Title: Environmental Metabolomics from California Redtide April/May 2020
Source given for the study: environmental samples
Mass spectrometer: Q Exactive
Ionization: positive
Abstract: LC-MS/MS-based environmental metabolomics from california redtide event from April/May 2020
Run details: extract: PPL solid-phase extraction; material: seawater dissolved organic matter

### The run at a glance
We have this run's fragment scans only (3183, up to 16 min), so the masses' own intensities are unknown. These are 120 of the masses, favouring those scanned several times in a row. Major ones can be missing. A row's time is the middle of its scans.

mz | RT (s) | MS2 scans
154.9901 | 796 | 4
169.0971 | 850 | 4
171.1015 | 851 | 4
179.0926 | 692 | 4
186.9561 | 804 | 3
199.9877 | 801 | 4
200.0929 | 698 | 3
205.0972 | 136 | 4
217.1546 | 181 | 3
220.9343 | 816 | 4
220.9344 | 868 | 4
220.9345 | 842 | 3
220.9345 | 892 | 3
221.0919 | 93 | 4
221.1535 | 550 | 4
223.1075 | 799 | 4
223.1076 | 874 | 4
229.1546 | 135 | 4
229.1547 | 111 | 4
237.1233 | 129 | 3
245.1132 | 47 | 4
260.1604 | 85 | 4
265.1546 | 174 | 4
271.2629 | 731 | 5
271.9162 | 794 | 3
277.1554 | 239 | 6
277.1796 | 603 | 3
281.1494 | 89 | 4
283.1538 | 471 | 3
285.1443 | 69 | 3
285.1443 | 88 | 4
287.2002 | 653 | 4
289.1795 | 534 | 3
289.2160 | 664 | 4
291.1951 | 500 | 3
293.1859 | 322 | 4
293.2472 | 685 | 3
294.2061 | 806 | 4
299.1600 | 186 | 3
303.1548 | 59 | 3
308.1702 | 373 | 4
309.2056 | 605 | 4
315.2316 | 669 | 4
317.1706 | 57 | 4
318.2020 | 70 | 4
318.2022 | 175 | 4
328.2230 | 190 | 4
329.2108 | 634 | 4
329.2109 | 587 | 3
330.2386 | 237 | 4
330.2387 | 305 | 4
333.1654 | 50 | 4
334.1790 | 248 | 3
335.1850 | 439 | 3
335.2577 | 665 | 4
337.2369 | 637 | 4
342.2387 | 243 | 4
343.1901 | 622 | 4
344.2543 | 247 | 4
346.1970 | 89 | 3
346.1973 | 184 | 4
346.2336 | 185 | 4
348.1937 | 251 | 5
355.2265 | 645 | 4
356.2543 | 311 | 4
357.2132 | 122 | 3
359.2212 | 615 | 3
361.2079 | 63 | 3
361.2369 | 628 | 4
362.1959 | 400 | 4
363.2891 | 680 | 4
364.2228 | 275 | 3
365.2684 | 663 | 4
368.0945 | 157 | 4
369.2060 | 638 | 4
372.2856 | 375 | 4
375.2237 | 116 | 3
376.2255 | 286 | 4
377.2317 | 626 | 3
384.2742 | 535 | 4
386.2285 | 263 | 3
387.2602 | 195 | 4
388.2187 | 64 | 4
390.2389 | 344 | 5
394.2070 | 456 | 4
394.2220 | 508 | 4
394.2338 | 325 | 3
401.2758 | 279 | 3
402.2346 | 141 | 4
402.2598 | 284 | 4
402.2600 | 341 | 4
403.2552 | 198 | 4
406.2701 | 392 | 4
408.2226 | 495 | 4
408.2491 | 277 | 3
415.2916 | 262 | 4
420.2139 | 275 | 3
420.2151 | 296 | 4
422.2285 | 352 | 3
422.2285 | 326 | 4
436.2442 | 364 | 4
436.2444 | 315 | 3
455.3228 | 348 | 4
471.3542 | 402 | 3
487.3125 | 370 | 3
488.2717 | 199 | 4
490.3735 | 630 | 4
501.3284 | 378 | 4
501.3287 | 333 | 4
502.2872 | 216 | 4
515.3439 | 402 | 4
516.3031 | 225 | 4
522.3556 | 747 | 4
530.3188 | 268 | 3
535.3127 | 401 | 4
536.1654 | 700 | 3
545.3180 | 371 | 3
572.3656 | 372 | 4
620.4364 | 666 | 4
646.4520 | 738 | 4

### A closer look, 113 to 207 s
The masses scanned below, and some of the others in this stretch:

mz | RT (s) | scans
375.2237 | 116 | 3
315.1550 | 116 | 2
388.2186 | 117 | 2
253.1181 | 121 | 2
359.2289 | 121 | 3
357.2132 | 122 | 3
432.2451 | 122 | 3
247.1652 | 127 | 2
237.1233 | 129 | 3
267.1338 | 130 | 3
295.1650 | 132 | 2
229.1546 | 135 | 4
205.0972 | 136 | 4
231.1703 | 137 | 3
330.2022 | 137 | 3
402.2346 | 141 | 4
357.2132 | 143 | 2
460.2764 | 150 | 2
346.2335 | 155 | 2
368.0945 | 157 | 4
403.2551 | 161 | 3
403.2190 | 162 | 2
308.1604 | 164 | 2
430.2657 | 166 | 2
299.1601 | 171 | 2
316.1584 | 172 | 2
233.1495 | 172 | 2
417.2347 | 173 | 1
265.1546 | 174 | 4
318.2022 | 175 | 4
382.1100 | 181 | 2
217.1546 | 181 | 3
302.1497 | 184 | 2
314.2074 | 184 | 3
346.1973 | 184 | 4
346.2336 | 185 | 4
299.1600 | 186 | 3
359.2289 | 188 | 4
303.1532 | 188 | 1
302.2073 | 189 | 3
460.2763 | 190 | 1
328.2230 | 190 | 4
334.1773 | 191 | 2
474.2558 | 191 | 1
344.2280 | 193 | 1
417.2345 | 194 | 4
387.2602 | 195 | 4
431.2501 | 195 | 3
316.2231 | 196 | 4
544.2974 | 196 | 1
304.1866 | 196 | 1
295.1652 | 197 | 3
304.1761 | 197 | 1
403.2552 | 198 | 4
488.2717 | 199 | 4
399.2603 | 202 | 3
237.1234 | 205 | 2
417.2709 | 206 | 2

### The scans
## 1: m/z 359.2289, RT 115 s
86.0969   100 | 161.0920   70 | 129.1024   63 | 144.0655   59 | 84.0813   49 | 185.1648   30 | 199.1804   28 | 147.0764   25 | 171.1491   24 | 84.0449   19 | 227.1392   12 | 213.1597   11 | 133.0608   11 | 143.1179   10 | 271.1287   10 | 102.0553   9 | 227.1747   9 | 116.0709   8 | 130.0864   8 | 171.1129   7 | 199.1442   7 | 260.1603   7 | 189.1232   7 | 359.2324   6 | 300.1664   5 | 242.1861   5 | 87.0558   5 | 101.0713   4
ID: Likely formula C16H30N4O5 ([M+H]+, ion C16H31N4O5+).
Assigned peaks:
  84.0449 C4H6NO+
  84.0813 C5H10N+
  86.0969 C5H12N+
  87.0558 C3H7N2O+
  101.0713 C4H9N2O+
  102.0553 C4H8NO2+
  116.0709 C5H10NO2+
  129.1024 C6H13N2O+
  130.0864 C6H12NO2+
  133.0608 C4H9N2O3+
  143.1179 C7H15N2O+
  144.0655 C6H10NO3+
  147.0764 C5H11N2O3+
  161.0920 C6H13N2O3+
  171.1129 C8H15N2O2+
  171.1491 C9H19N2O+
  185.1648 C10H21N2O+
  189.1232 C8H17N2O3+
  199.1442 C10H19N2O2+
  199.1804 C11H23N2O+
  213.1597 C11H21N2O2+
  227.1392 C11H19N2O3+
  227.1747 C12H23N2O2+
  242.1861 C12H24N3O2+
  260.1603 C11H22N3O4+ (loss of C5H9NO)
  271.1287 C12H19N2O5+ (loss of C4H12N2)
  359.2324 C16H31N4O5+ (precursor)

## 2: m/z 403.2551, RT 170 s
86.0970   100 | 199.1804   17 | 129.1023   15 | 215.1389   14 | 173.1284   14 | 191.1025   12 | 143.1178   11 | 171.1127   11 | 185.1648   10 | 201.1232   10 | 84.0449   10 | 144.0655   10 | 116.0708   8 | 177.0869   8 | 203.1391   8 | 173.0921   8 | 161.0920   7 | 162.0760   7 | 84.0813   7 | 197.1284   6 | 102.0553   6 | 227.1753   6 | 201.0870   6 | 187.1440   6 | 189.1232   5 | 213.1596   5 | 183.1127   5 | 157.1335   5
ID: Likely formula C18H34N4O6 ([M+H]+, ion C18H35N4O6+).
Assigned peaks:
  84.0449 C4H6NO+
  84.0813 C5H10N+
  86.0970 C5H12N+
  102.0553 C4H8NO2+
  116.0708 C5H10NO2+
  129.1023 C6H13N2O+
  143.1178 C7H15N2O+
  144.0655 C6H10NO3+
  157.1335 C8H17N2O+
  161.0920 C6H13N2O3+
  162.0760 C6H12NO4+
  171.1127 C8H15N2O2+
  173.0921 C7H13N2O3+
  173.1284 C8H17N2O2+
  177.0869 C6H13N2O4+
  183.1127 C9H15N2O2+
  185.1648 C10H21N2O+
  187.1440 C9H19N2O2+
  189.1232 C8H17N2O3+
  191.1025 C7H15N2O4+
  197.1284 C10H17N2O2+
  199.1804 C11H23N2O+
  201.0870 C8H13N2O4+
  201.1232 C9H17N2O3+
  203.1391 C9H19N2O3+
  213.1596 C11H21N2O2+
  215.1389 C10H19N2O3+
  227.1753 C12H23N2O2+

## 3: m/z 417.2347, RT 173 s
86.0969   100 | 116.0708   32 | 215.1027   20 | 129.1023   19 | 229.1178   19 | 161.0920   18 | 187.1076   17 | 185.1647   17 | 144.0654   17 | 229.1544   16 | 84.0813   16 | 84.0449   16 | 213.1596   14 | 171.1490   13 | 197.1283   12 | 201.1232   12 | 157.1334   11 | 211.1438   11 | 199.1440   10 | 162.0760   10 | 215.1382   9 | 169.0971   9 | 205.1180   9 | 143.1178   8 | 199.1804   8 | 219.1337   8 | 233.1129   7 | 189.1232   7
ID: Best ion formula, uncertain: C18H33N4O7+.
Assigned peaks:
  84.0449 C4H6NO+
  84.0813 C5H10N+
  86.0969 C5H12N+
  116.0708 C5H10NO2+
  129.1023 C6H13N2O+
  143.1178 C7H15N2O+
  144.0654 C6H10NO3+
  157.1334 C8H17N2O+
  161.0920 C6H13N2O3+
  162.0760 C6H12NO4+
  169.0971 C8H13N2O2+
  171.1490 C9H19N2O+
  185.1647 C10H21N2O+
  187.1076 C8H15N2O3+
  189.1232 C8H17N2O3+
  197.1283 C10H17N2O2+
  199.1440 C10H19N2O2+
  199.1804 C11H23N2O+
  201.1232 C9H17N2O3+
  205.1180 C8H17N2O4+
  211.1438 C11H19N2O2+
  213.1596 C11H21N2O2+
  215.1027 C9H15N2O4+
  219.1337 C9H19N2O4+
  229.1178 C10H17N2O4+
  229.1544 C11H21N2O3+
  233.1129 C9H17N2O5+

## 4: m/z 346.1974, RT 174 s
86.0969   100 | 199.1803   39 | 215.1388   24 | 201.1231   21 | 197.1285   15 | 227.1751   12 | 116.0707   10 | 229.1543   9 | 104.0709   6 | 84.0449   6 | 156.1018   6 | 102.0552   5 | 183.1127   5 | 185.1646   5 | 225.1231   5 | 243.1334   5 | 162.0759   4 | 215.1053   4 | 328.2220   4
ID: Likely formula C15H27N3O6 ([M+H]+, ion C15H28N3O6+).
Chance of each structure for C15H27N3O6 [M+H]+:
  0.16 Leu-Asp-Val, CC(C)CC(N)C(=O)NC(CC(=O)O)C(=O)NC(C(=O)O)C(C)C
  0.06 Ile-Asp-Val, CCC(C)C(N)C(=O)NC(CC(=O)O)C(=O)NC(C(=O)O)C(C)C
  0.05 Glu-Val-Val, CC(C)C(NC(=O)C(NC(=O)C(N)CCC(=O)O)C(C)C)C(=O)O
  0.04 Asp-Leu-Val, CC(C)CC(NC(=O)C(N)CC(=O)O)C(=O)NC(C(=O)O)C(C)C
  0.69 other
Assigned peaks:
  84.0449 C4H6NO+
  86.0969 C5H12N+
  102.0552 C4H8NO2+
  104.0709 C4H10NO2+
  116.0707 C5H10NO2+
  156.1018 C8H14NO2+
  162.0759 C6H12NO4+
  183.1127 C9H15N2O2+
  185.1646 C10H21N2O+
  197.1285 C10H17N2O2+
  199.1803 C11H23N2O+
  201.1231 C9H17N2O3+
  215.1388 C10H19N2O3+
  225.1231 C11H17N2O3+
  227.1751 C12H23N2O2+
  229.1543 C11H21N2O3+
  243.1334 C11H19N2O4+

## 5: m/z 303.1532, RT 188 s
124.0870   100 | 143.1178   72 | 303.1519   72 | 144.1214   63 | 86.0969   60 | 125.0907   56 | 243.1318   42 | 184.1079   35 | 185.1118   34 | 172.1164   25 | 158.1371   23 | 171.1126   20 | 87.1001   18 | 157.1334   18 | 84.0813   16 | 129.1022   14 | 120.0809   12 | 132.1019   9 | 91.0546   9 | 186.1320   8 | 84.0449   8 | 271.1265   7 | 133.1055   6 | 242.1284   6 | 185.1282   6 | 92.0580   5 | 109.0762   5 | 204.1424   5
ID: Losses from the precursor: C2H4O2 to 243.1318. Fragments with one fitting formula: 171.1126 C8H15N2O2+, 157.1334 C8H17N2O+, 143.1178 C7H15N2O+, 132.1019 C6H14NO2+, 129.1022 C6H13N2O+, 124.0870 C6H10N3+, 120.0809 C8H10N+, 109.0762 C6H9N2+, 91.0546 C7H7+, 86.0969 C5H12N+, 84.0813 C5H10N+, 84.0449 C4H6NO+. Commonly read as 86.0969 (leucine or isoleucine immonium), 84.0813 (lysine or pipecolate immonium), though other structures fit.

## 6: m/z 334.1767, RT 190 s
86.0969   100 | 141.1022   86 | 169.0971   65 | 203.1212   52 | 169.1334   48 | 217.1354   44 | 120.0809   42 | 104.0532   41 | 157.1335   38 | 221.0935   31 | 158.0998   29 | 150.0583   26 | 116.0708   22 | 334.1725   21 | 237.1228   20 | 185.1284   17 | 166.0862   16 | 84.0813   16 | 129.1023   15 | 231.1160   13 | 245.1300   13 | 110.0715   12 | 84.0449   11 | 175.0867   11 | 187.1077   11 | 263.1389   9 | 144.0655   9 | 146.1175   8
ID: Fragments with one fitting formula: 169.1334 C9H17N2O+, 169.0971 C8H13N2O2+, 157.1335 C8H17N2O+, 146.1175 C7H16NO2+, 144.0655 C6H10NO3+, 141.1022 C7H13N2O+, 129.1023 C6H13N2O+, 120.0809 C8H10N+, 116.0708 C5H10NO2+, 110.0715 C5H8N3+, 86.0969 C5H12N+, 84.0813 C5H10N+, 84.0449 C4H6NO+. Commonly read as 120.0809 (phenylalanine immonium), 86.0969 (leucine or isoleucine immonium), 84.0813 (lysine or pipecolate immonium), though other structures fit.

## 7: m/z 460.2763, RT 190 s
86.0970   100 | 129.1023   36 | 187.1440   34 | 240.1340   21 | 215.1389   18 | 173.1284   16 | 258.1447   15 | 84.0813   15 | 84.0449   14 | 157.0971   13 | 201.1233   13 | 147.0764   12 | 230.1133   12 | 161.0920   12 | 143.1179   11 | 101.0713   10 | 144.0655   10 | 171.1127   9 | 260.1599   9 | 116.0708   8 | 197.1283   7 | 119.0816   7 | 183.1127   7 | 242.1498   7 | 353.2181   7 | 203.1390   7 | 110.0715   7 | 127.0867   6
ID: Likely formula C20H37N5O7 ([M+H]+, ion C20H38N5O7+).
Assigned peaks:
  84.0449 C4H6NO+
  84.0813 C5H10N+
  86.0970 C5H12N+
  101.0713 C4H9N2O+
  110.0715 C5H8N3+
  116.0708 C5H10NO2+
  119.0816 C4H11N2O2+
  127.0867 C6H11N2O+
  129.1023 C6H13N2O+
  143.1179 C7H15N2O+
  144.0655 C6H10NO3+
  147.0764 C5H11N2O3+
  157.0971 C7H13N2O2+
  161.0920 C6H13N2O3+
  171.1127 C8H15N2O2+
  173.1284 C8H17N2O2+
  183.1127 C9H15N2O2+
  187.1440 C9H19N2O2+
  197.1283 C10H17N2O2+
  201.1233 C9H17N2O3+
  203.1390 C9H19N2O3+
  215.1389 C10H19N2O3+
  230.1133 C9H16N3O4+
  240.1340 C11H18N3O3+
  242.1498 C11H20N3O3+
  258.1447 C11H20N3O4+
  260.1599 C11H22N3O4+
  353.2181 C17H29N4O4+

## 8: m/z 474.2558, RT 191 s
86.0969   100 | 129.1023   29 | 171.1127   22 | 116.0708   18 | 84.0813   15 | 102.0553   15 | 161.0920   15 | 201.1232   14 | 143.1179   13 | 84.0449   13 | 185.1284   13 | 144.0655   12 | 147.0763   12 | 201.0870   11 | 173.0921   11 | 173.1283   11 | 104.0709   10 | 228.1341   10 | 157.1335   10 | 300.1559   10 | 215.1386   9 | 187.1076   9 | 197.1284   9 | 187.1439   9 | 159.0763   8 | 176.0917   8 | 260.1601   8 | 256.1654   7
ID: Best ion formula, uncertain: C20H36N5O8+. This spectrum alone may not be enough to confirm it.
Assigned peaks:
  84.0449 C4H6NO+
  84.0813 C5H10N+
  86.0969 C5H12N+
  102.0553 C4H8NO2+
  104.0709 C4H10NO2+
  116.0708 C5H10NO2+
  129.1023 C6H13N2O+
  143.1179 C7H15N2O+
  144.0655 C6H10NO3+
  147.0763 C5H11N2O3+
  157.1335 C8H17N2O+
  159.0763 C6H11N2O3+
  161.0920 C6H13N2O3+
  171.1127 C8H15N2O2+
  173.0921 C7H13N2O3+
  173.1283 C8H17N2O2+
  176.0917 C7H14NO4+
  185.1284 C9H17N2O2+
  187.1076 C8H15N2O3+
  187.1439 C9H19N2O2+
  197.1284 C10H17N2O2+
  201.0870 C8H13N2O4+
  201.1232 C9H17N2O3+
  215.1386 C10H19N2O3+
  228.1341 C10H18N3O3+
  256.1654 C12H22N3O3+
  260.1601 C11H22N3O4+
  300.1559 C13H22N3O5+

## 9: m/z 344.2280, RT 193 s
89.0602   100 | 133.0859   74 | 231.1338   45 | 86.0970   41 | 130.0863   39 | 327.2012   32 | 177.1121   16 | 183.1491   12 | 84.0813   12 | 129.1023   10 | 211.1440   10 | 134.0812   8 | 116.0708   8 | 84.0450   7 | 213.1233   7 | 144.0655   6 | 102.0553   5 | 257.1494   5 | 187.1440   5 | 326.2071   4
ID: Best ion formula, uncertain: C14H34NO8+.
Assigned peaks:
  89.0602 C4H9O2+
  133.0859 C6H13O3+
  177.1121 C8H17O4+
  327.2012 C14H31O8+ (loss of NH3)

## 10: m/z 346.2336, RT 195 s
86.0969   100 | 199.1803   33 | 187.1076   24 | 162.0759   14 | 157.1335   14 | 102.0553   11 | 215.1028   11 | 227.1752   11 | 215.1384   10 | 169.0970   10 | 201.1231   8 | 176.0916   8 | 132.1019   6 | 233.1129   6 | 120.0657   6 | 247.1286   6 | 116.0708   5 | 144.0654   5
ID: Likely formula C16H31N3O5 ([M+H]+, ion C16H32N3O5+).
Assigned peaks:
  86.0969 C5H12N+
  102.0553 C4H8NO2+
  116.0708 C5H10NO2+
  120.0657 C4H10NO3+
  132.1019 C6H14NO2+
  144.0654 C6H10NO3+
  157.1335 C8H17N2O+
  162.0759 C6H12NO4+
  169.0970 C8H13N2O2+
  176.0916 C7H14NO4+
  187.1076 C8H15N2O3+
  199.1803 C11H23N2O+
  201.1231 C9H17N2O3+
  215.1028 C9H15N2O4+
  215.1384 C10H19N2O3+
  227.1752 C12H23N2O2+
  233.1129 C9H17N2O5+
  247.1286 C10H19N2O5+ (loss of C6H13N)

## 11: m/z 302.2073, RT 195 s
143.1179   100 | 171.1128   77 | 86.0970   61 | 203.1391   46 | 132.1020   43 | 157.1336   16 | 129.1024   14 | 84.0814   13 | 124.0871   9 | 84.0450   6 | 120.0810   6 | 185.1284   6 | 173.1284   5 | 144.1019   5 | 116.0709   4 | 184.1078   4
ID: Likely formula C14H27N3O4 ([M+H]+, ion C14H28N3O4+).
Chance of each structure for C14H27N3O4 [M+H]+:
  0.09 Ala-Val-Leu, CC(C)CC(NC(=O)C(NC(=O)C(C)N)C(C)C)C(=O)O
  0.06 Ala-Val-Ile, CCC(C)C(NC(=O)C(NC(=O)C(C)N)C(C)C)C(=O)O
  0.85 other
Assigned peaks:
  84.0450 C4H6NO+
  84.0814 C5H10N+
  86.0970 C5H12N+
  116.0709 C5H10NO2+
  120.0810 C8H10N+
  124.0871 C6H10N3+
  129.1024 C6H13N2O+
  132.1020 C6H14NO2+
  143.1179 C7H15N2O+
  144.1019 C7H14NO2+
  157.1336 C8H17N2O+
  171.1128 C8H15N2O2+
  173.1284 C8H17N2O2+
  184.1078 C8H14N3O2+
  185.1284 C9H17N2O2+
  203.1391 C9H19N2O3+ (loss of C5H9NO)

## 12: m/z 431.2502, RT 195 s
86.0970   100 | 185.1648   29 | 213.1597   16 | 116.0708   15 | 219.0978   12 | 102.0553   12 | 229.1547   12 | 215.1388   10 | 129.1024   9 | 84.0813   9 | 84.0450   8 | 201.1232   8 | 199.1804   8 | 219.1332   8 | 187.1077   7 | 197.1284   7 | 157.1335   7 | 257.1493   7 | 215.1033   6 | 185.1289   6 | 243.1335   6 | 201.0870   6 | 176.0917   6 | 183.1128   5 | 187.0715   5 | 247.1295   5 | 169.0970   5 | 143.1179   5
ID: Likely formula C19H34N4O7 ([M+H]+, ion C19H35N4O7+).
Assigned peaks:
  84.0450 C4H6NO+
  84.0813 C5H10N+
  86.0970 C5H12N+
  102.0553 C4H8NO2+
  116.0708 C5H10NO2+
  129.1024 C6H13N2O+
  143.1179 C7H15N2O+
  157.1335 C8H17N2O+
  169.0970 C8H13N2O2+
  176.0917 C7H14NO4+
  183.1128 C9H15N2O2+
  185.1289 C9H17N2O2+
  185.1648 C10H21N2O+
  187.0715 C7H11N2O4+
  187.1077 C8H15N2O3+
  197.1284 C10H17N2O2+
  199.1804 C11H23N2O+
  201.0870 C8H13N2O4+
  201.1232 C9H17N2O3+
  213.1597 C11H21N2O2+
  215.1033 C9H15N2O4+
  215.1388 C10H19N2O3+
  219.0978 C8H15N2O5+
  219.1332 C9H19N2O4+
  229.1547 C11H21N2O3+
  243.1335 C11H19N2O4+
  247.1295 C10H19N2O5+
  257.1493 C12H21N2O4+

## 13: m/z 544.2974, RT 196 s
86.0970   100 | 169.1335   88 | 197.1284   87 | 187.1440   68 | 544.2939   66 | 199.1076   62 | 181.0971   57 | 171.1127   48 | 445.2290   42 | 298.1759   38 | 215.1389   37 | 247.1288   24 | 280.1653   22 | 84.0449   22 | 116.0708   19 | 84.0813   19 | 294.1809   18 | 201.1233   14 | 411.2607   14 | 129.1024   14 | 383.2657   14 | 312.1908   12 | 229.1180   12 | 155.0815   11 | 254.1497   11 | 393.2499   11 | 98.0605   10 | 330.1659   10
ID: Candidate ion formulas, none certain: C24H42N5O9+ 0.15. Fragments with one fitting formula: 171.1127 C8H15N2O2+, 169.1335 C9H17N2O+, 155.0815 C7H11N2O2+, 129.1024 C6H13N2O+, 116.0708 C5H10NO2+, 98.0605 C5H8NO+, 86.0970 C5H12N+, 84.0813 C5H10N+, 84.0449 C4H6NO+. Commonly read as 86.0970 (leucine or isoleucine immonium), 84.0813 (lysine or pipecolate immonium), 84.0449 (glutamate or glutamine fragment), though other structures fit.

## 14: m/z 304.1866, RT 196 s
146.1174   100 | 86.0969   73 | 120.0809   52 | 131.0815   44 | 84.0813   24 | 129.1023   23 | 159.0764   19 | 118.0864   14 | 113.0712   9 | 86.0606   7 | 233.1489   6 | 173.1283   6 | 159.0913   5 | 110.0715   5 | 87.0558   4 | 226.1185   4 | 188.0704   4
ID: Likely formula C13H25N3O5 ([M+H]+, ion C13H26N3O5+). Likely class: Polypeptides.
Assigned peaks:
  84.0813 C5H10N+
  86.0606 C4H8NO+
  86.0969 C5H12N+
  87.0558 C3H7N2O+
  110.0715 C5H8N3+
  113.0712 C5H9N2O+
  118.0864 C5H12NO2+
  120.0809 C8H10N+
  129.1023 C6H13N2O+
  131.0815 C5H11N2O2+
  146.1174 C7H16NO2+
  159.0764 C6H11N2O3+
  159.0913 C10H11N2+
  173.1283 C8H17N2O2+
  226.1185 C10H16N3O3+
  233.1489 C10H21N2O4+ (loss of C3H5NO)

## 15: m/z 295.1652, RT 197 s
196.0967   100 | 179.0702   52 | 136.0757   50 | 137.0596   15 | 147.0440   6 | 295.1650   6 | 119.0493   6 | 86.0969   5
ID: Likely formula C15H22N2O4 ([M+H]+, ion C15H23N2O4+).
Chance of each structure for C15H22N2O4 [M+H]+:
  0.18 COC(=O)C(Cc1ccc(O)cc1)NC(=O)C(N)C(C)C
  0.82 other
Assigned peaks:
  86.0969 C5H12N+
  119.0493 C8H7O+
  136.0757 C8H10NO+
  137.0596 C8H9O2+
  147.0440 C9H7O2+
  179.0702 C10H11O3+
  196.0967 C10H14NO3+ (loss of C5H9NO)
  295.1650 C15H23N2O4+ (precursor)

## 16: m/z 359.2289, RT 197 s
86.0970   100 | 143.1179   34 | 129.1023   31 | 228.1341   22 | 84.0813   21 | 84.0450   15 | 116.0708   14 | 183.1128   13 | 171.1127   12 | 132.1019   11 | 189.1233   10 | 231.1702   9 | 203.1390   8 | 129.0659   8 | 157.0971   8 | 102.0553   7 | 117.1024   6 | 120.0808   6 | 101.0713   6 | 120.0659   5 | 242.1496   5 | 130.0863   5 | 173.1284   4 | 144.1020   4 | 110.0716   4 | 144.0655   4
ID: Likely formula C16H30N4O5 ([M+H]+, ion C16H31N4O5+).
Assigned peaks:
  84.0450 C4H6NO+
  84.0813 C5H10N+
  86.0970 C5H12N+
  101.0713 C4H9N2O+
  102.0553 C4H8NO2+
  110.0716 C5H8N3+
  116.0708 C5H10NO2+
  117.1024 C5H13N2O+
  120.0659 C4H10NO3+
  120.0808 C8H10N+
  129.0659 C5H9N2O2+
  129.1023 C6H13N2O+
  130.0863 C6H12NO2+
  132.1019 C6H14NO2+
  143.1179 C7H15N2O+
  144.0655 C6H10NO3+
  144.1020 C7H14NO2+
  157.0971 C7H13N2O2+
  171.1127 C8H15N2O2+
  173.1284 C8H17N2O2+
  183.1128 C9H15N2O2+
  189.1233 C8H17N2O3+
  203.1390 C9H19N2O3+
  228.1341 C10H18N3O3+
  231.1702 C11H23N2O3+
  242.1496 C11H20N3O3+

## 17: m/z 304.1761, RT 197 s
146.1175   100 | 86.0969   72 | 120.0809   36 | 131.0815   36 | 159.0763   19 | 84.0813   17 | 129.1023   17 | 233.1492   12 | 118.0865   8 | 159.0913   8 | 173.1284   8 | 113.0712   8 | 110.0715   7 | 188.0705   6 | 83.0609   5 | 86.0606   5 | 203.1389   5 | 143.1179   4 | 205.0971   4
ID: Best ion formula, uncertain: C14H26NO6+. A better scan would help confirm this.
Assigned peaks:
  188.0705 C11H10NO2+

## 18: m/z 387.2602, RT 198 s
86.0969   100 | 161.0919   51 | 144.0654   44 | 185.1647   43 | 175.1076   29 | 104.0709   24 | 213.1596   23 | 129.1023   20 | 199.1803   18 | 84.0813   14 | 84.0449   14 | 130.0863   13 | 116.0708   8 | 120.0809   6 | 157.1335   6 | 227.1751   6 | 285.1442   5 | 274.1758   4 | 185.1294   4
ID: Likely formula C18H34N4O5 ([M+H]+, ion C18H35N4O5+).
Assigned peaks:
  84.0449 C4H6NO+
  84.0813 C5H10N+
  86.0969 C5H12N+
  104.0709 C4H10NO2+
  116.0708 C5H10NO2+
  120.0809 C8H10N+
  129.1023 C6H13N2O+
  130.0863 C6H12NO2+
  144.0654 C6H10NO3+
  157.1335 C8H17N2O+
  161.0919 C6H13N2O3+
  175.1076 C7H15N2O3+
  185.1294 C9H17N2O2+
  185.1647 C10H21N2O+
  199.1803 C11H23N2O+
  213.1596 C11H21N2O2+
  227.1751 C12H23N2O2+
  274.1758 C12H24N3O4+
  285.1442 C13H21N2O5+

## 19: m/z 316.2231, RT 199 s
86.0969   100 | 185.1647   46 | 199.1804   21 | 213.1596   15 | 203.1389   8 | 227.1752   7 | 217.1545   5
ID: Likely formula C15H29N3O4 ([M+H]+, ion C15H30N3O4+). Likely class: Polypeptides.
Assigned peaks:
  86.0969 C5H12N+
  185.1647 C10H21N2O+
  199.1804 C11H23N2O+
  203.1389 C9H19N2O3+
  213.1596 C11H21N2O2+
  217.1545 C10H21N2O3+ (loss of C5H9NO)
  227.1752 C12H23N2O2+ (loss of C3H7NO2)

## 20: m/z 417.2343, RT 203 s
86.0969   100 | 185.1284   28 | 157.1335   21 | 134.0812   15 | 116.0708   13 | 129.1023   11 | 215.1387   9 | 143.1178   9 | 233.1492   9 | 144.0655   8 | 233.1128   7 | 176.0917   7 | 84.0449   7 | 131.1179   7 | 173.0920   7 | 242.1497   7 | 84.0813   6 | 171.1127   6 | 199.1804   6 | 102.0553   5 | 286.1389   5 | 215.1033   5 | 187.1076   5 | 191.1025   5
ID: Likely formula C18H32N4O7 ([M+H]+, ion C18H33N4O7+).
Assigned peaks:
  84.0449 C4H6NO+
  84.0813 C5H10N+
  86.0969 C5H12N+
  102.0553 C4H8NO2+
  116.0708 C5H10NO2+
  129.1023 C6H13N2O+
  131.1179 C6H15N2O+
  134.0812 C5H12NO3+
  143.1178 C7H15N2O+
  144.0655 C6H10NO3+
  157.1335 C8H17N2O+
  171.1127 C8H15N2O2+
  173.0920 C7H13N2O3+
  176.0917 C7H14NO4+
  185.1284 C9H17N2O2+
  187.1076 C8H15N2O3+
  191.1025 C7H15N2O4+
  199.1804 C11H23N2O+
  215.1033 C9H15N2O4+
  215.1387 C10H19N2O3+
  233.1128 C9H17N2O5+
  233.1492 C10H21N2O4+
  242.1497 C11H20N3O3+

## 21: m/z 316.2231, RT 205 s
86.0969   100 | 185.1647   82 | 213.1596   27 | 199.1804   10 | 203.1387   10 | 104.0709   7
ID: Likely formula C15H29N3O4 ([M+H]+, ion C15H30N3O4+).
Assigned peaks:
  86.0969 C5H12N+
  104.0709 C4H10NO2+
  185.1647 C10H21N2O+
  199.1804 C11H23N2O+
  203.1387 C9H19N2O3+
  213.1596 C11H21N2O2+

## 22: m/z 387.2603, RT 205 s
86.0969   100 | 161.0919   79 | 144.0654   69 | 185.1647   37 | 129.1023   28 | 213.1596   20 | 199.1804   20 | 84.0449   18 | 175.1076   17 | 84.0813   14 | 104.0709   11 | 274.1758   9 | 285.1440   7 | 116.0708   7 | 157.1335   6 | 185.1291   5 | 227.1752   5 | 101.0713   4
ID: Level 3: related to the [M+H]+ ion of isoleucylisoleucyllysine, CCC(C)C(N)C(=O)NC(C(=O)NC(CCCCN)C(=O)O)C(C)CC, with +O -H2 (+13.9793 Da). So [M+H]+ of C18H34N4O5. Likely change: CH2 oxidized to a carbonyl. The link is tentative.
Assigned peaks:
  84.0449 C4H6NO+
  84.0813 C5H10N+
  86.0969 C5H12N+
  116.0708 C5H10NO2+
  129.1023 C6H13N2O+
  144.0654 C6H10NO3+
  161.0919 C6H13N2O3+
  199.1804 C11H23N2O+
  213.1596 C11H21N2O2+
  227.1752 C12H23N2O2+
  274.1758 C12H24N3O4+

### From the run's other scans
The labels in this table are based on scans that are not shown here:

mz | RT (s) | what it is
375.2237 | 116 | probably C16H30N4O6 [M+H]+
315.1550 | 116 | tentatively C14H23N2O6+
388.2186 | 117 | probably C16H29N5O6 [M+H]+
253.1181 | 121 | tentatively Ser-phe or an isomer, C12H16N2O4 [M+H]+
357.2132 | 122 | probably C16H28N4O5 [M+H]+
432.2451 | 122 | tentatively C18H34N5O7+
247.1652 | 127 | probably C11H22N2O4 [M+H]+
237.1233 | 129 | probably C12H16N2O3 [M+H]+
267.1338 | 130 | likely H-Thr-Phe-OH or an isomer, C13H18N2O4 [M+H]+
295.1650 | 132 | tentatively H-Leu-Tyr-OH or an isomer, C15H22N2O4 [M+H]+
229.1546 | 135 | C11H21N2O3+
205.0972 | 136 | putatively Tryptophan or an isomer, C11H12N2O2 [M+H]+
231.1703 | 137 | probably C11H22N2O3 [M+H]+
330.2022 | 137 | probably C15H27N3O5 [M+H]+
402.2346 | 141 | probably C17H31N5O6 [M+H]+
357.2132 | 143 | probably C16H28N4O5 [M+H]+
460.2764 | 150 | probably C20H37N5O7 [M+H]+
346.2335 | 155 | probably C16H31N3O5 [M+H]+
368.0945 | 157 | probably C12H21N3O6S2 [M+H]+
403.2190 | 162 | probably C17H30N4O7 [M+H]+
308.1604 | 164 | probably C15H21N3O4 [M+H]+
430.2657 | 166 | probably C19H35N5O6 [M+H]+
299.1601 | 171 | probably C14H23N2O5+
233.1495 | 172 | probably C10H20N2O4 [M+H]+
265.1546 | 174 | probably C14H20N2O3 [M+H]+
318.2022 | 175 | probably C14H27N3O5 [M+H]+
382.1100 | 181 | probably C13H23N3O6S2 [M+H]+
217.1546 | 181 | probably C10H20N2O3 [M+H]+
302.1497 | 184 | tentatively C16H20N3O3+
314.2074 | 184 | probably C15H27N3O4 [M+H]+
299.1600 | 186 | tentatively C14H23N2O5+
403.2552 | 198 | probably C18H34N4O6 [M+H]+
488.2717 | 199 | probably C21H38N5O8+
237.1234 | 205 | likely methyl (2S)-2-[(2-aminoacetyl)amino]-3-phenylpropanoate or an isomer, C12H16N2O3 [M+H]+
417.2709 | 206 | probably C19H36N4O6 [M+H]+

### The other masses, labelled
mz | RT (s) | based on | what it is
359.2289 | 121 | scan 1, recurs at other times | probably C16H30N4O5 [M+H]+ (perhaps background, or a peak's tail)
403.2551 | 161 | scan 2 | probably C18H34N4O6 [M+H]+
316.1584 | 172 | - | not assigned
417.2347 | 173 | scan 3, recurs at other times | tentatively C18H33N4O7+ (perhaps background, or a peak's tail)
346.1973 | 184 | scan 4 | probably C15H27N3O6 [M+H]+
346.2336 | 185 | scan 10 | probably C16H31N3O5 [M+H]+
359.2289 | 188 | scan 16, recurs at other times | probably C16H30N4O5 [M+H]+ (perhaps background, or a peak's tail)
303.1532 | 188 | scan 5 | not assigned
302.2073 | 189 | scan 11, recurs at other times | probably C14H27N3O4 [M+H]+ (perhaps background, or a peak's tail)
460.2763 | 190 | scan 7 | probably C20H37N5O7 [M+H]+
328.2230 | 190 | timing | probably [M+H-H2O]+ of the molecule that gives 346.2336 (C16H31N3O5)
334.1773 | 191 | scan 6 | not assigned
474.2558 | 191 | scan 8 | tentatively C20H36N5O8+
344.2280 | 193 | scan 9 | tentatively C14H34NO8+
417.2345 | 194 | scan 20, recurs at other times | probably C18H32N4O7 [M+H]+ (perhaps background, or a peak's tail)
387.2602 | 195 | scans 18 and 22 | probably C18H34N4O5 [M+H]+
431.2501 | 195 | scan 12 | probably C19H34N4O7 [M+H]+
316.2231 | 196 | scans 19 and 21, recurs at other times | probably C15H29N3O4 [M+H]+ (perhaps background, or a peak's tail)
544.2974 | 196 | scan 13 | not assigned
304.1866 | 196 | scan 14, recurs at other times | probably C13H25N3O5 [M+H]+ (perhaps background, or a peak's tail)
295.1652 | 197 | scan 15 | probably C15H22N2O4 [M+H]+
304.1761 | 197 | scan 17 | tentatively C14H26NO6+
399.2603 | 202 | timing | probably [M+H-H2O]+ of the molecule that gives 417.2709 (C19H36N4O6)

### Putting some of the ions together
- At 185 s, 2 masses probably come from one molecule, C16H31N3O5: 346.2336 [M+H]+ and 328.2230 [M+H-H2O]+.
- At 206 s, 2 masses probably come from one molecule, C19H36N4O6: 417.2709 [M+H]+ and 399.2603 [M+H-H2O]+.